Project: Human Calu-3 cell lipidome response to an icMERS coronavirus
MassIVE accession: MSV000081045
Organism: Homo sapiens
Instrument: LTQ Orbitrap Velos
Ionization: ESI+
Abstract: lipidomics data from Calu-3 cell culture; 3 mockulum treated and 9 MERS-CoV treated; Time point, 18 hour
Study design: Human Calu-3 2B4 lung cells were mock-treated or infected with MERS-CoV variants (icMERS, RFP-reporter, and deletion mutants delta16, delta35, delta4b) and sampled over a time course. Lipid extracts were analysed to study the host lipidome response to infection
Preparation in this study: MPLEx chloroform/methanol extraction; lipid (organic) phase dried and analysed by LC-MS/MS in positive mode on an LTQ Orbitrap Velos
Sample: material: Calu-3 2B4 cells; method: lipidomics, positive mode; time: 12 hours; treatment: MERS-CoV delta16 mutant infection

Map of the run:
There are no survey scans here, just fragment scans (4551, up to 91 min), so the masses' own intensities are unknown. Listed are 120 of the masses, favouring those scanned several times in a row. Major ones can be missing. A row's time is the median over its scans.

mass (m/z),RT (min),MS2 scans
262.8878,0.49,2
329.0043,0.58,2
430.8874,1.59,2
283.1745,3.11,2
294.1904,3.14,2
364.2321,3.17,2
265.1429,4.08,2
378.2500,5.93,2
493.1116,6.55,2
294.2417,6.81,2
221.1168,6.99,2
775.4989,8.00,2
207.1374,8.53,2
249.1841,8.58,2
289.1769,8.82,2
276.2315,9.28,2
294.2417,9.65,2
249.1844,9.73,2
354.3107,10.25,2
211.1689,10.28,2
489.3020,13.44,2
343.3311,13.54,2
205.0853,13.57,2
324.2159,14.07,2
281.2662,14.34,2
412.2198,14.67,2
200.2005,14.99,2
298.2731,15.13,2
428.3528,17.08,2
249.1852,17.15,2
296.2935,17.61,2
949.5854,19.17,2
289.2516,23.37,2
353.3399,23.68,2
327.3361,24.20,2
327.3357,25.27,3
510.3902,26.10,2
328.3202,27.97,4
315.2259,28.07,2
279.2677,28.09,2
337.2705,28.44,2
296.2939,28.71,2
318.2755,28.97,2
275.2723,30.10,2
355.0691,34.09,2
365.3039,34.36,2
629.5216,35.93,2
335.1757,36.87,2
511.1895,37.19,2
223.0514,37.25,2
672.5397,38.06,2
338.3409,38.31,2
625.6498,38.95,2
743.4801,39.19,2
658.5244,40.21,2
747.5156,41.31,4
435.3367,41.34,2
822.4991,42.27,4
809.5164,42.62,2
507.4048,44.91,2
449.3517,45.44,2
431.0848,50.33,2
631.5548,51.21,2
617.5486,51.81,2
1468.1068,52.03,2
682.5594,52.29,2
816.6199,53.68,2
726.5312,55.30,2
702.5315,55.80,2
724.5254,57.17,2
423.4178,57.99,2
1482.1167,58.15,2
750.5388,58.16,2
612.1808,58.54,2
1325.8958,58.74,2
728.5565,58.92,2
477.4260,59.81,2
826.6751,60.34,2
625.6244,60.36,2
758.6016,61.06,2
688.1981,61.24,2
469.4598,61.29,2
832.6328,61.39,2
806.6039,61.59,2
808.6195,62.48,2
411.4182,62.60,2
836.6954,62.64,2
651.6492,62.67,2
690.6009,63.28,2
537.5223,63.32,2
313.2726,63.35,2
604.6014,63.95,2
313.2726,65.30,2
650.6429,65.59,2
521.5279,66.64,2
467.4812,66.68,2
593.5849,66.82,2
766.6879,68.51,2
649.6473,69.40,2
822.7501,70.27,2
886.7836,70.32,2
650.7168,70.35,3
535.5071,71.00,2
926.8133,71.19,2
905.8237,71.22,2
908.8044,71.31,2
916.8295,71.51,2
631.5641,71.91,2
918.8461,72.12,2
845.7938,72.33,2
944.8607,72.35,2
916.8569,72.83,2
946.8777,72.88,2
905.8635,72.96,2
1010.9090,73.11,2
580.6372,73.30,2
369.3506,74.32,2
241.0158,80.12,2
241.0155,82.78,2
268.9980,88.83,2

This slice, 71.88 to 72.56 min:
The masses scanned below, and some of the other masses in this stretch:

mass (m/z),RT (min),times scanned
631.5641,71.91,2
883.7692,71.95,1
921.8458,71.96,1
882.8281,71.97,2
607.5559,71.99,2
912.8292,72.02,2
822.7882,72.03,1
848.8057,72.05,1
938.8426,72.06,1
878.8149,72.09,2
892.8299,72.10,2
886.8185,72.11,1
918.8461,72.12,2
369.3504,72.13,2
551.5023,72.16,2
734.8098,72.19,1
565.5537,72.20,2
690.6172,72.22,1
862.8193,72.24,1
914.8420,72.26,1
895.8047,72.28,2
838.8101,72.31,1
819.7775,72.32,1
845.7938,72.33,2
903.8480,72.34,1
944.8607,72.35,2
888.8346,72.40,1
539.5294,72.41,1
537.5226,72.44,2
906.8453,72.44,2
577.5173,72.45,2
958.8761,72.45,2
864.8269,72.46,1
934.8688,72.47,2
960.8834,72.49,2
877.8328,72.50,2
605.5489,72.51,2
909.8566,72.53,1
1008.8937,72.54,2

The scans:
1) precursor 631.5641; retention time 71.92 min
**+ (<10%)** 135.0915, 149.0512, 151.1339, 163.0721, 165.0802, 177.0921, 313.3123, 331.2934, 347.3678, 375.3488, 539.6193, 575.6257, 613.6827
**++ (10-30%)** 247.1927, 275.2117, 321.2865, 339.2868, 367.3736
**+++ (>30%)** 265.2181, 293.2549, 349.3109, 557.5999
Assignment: Composition C41H75O4+; not identified further. A better scan would help confirm this.

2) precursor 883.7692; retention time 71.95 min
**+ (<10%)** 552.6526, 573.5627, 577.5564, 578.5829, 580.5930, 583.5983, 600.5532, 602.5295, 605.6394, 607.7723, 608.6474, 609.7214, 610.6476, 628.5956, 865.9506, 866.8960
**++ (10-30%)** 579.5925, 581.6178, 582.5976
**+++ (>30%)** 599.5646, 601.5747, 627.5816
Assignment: Composition C55H104NaO6+; not identified further. A better scan would help confirm this.

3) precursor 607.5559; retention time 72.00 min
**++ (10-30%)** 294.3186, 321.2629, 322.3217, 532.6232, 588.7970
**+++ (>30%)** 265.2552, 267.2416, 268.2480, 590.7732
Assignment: Ion formula probably C39H73O4+. The selected precursor is its M+2 isotope peak.

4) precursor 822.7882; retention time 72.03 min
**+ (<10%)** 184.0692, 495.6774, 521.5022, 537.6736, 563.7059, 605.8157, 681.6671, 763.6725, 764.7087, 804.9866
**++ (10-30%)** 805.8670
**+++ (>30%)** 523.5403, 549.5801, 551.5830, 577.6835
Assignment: Ion formula probably C52H104NO5+. A better scan would help confirm this.

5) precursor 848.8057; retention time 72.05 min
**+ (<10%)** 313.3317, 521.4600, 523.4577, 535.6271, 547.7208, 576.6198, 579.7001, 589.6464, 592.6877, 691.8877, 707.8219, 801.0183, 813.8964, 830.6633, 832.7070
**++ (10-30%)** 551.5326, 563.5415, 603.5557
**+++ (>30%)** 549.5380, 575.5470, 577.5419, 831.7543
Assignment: Ion formula probably C54H106NO5+. A better scan would help confirm this.

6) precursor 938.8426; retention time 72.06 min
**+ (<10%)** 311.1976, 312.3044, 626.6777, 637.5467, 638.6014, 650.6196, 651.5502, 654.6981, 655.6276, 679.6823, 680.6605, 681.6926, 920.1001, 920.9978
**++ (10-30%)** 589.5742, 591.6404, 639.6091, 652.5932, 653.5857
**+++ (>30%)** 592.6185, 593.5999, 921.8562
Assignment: Ion formula probably C61H110NO5+. The selected precursor is its M+2 isotope peak.

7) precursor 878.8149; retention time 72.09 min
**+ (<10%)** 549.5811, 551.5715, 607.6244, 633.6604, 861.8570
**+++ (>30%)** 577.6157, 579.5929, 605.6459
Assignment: Ion formula probably C55H108NO6+. (p = 0.80)

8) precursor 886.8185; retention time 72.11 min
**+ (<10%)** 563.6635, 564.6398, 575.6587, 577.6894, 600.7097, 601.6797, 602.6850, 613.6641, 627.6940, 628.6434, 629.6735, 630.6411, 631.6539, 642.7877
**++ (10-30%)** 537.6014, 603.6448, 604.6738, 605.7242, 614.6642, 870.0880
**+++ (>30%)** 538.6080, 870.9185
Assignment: Ion formula probably C57H108NO5+. A better scan would help confirm this.

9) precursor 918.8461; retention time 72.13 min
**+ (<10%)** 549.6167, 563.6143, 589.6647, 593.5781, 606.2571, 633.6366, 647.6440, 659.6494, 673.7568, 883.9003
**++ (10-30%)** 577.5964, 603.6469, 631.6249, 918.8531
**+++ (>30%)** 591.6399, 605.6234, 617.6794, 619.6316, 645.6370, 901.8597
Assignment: Composition C58H112NO6+; not identified further. A better scan would help confirm this.

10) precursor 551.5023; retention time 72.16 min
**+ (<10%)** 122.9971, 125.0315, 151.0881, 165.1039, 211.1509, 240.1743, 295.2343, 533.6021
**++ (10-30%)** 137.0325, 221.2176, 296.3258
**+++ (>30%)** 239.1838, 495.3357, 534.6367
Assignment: Ion formula probably C36H63N4+.

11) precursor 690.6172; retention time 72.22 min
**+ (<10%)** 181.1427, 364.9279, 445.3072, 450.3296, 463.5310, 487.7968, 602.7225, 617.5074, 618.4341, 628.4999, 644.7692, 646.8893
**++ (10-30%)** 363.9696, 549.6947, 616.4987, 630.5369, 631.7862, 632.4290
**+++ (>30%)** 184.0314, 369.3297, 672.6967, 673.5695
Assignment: Reads as inorganic or metal-containing ion. (p = 0.65)

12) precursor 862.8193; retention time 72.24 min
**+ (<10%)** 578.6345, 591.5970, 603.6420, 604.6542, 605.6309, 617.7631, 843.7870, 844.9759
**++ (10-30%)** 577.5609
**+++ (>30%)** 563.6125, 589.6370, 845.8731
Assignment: Ion formula probably C55H108NO5+. A better scan would help confirm this.

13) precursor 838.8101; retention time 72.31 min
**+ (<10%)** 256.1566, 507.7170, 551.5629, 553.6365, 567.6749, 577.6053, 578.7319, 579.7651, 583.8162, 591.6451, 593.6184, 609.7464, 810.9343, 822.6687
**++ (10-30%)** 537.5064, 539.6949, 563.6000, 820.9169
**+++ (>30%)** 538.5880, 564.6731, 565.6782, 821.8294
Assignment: Ion formula probably C53H106NO5+. The selected precursor is its M+2 isotope peak.

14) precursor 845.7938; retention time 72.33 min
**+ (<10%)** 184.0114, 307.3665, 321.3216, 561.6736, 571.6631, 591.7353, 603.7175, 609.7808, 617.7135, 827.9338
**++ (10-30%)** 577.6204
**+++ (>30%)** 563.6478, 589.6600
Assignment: Ion formula probably C55H105O5+. A better scan would help confirm this.

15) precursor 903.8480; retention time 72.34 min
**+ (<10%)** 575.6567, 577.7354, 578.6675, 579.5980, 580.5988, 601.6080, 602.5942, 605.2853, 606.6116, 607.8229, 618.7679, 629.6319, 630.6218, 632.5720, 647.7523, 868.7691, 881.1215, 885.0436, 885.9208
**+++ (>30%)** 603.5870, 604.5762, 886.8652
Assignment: Ion formula probably C57H111N2O5+. This ion alone may not settle the call. (p = 0.56)

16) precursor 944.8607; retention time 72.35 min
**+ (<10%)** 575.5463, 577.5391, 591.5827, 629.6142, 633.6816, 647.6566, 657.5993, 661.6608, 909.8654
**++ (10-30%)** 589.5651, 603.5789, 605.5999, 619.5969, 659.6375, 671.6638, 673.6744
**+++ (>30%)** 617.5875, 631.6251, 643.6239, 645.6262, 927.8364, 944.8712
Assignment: Ion formula probably C60H114NO6+.

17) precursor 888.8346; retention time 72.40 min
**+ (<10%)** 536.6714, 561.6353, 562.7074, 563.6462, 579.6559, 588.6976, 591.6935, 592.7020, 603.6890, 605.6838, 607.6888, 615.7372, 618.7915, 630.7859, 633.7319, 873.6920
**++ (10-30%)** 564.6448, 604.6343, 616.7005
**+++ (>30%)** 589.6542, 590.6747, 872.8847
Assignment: Ion formula probably C57H110NO5+.

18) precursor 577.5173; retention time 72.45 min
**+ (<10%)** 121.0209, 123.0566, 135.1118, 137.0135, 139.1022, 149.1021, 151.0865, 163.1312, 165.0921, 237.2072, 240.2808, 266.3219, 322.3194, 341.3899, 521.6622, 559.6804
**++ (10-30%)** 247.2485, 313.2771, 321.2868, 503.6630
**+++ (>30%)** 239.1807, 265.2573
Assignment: Ion formula probably C37H69O4+. A better scan would help confirm this.

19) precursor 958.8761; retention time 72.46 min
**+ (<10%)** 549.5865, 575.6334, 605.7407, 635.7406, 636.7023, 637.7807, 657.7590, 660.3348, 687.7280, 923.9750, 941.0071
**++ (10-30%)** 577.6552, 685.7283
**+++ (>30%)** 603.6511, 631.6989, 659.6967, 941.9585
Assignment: Ion formula probably C61H116NO6+. A better scan would help confirm this.

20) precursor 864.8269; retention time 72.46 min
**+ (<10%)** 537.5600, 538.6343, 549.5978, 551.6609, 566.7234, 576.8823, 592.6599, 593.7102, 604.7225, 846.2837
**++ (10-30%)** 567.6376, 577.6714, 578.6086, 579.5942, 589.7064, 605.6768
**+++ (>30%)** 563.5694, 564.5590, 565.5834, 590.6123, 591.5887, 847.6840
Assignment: Ion formula probably C55H108NO5+. The selected precursor is its M+2 isotope peak.

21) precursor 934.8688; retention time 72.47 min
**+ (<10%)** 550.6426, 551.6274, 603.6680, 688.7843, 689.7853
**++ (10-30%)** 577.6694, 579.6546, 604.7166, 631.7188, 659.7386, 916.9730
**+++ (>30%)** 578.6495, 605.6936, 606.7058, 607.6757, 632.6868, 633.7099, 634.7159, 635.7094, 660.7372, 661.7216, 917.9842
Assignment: Ion formula probably C59H114NO6+. The selected precursor is its M+2 isotope peak.

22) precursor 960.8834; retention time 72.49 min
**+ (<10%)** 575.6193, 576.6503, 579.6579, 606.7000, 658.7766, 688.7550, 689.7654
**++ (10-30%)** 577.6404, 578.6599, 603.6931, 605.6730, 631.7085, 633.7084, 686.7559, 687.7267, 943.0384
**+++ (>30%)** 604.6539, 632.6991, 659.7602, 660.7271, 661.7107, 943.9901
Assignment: Ion formula probably C61H116NO6+. The selected precursor is its M+2 isotope peak.

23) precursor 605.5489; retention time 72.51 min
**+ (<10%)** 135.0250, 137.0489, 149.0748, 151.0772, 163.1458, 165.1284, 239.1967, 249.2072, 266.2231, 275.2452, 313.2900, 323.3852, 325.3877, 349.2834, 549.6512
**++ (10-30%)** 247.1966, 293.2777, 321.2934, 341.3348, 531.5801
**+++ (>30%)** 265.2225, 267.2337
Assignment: Composition C39H73O4+; not identified further. A better scan would help confirm this.

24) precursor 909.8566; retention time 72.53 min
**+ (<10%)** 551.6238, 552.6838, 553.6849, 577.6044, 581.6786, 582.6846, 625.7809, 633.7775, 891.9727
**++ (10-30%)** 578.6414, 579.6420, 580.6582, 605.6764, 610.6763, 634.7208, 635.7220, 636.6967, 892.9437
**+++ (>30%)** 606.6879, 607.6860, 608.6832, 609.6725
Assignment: Ion formula probably C56H113N2O6+. This ion alone may not settle the call.

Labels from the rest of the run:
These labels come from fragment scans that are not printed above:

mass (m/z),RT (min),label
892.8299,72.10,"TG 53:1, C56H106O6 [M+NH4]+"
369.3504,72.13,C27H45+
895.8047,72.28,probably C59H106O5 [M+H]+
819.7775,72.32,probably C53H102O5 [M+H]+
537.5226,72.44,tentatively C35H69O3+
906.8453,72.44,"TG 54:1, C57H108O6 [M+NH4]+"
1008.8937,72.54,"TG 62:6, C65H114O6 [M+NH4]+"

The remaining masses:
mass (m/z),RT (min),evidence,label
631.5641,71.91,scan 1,probably C41H75O4+
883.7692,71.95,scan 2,probably C55H104NaO6+
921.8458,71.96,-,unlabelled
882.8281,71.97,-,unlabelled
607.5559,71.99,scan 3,perhaps an isotope peak of C39H73O4+
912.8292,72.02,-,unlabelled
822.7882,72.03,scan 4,tentatively C52H104NO5+
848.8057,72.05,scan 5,tentatively C54H106NO5+
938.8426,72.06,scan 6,perhaps an isotope peak of C61H110NO5+
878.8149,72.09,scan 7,tentatively C55H108NO6+
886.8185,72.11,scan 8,tentatively C57H108NO5+
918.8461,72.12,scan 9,probably C58H112NO6+
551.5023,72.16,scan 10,tentatively C36H63N4+
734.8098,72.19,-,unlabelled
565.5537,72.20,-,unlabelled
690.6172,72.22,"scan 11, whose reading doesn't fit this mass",unlabelled
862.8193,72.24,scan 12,tentatively C55H108NO5+
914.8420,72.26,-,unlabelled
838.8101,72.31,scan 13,perhaps an isotope peak of C53H106NO5+
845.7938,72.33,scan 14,tentatively C55H105O5+
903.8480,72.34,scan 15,tentatively C57H111N2O5+
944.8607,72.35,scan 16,tentatively C60H114NO6+
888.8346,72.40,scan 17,tentatively C57H110NO5+
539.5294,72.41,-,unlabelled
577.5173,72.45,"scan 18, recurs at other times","tentatively C37H69O4+ (perhaps background, or a peak's tail)"
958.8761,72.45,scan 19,tentatively C61H116NO6+
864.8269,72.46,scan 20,perhaps an isotope peak of C55H108NO5+
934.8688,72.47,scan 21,perhaps an isotope peak of C59H114NO6+
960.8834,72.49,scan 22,perhaps an isotope peak of C61H116NO6+
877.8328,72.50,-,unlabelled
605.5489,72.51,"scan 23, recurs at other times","probably C39H73O4+ (perhaps background, or a peak's tail)"
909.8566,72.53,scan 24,tentatively C56H113N2O6+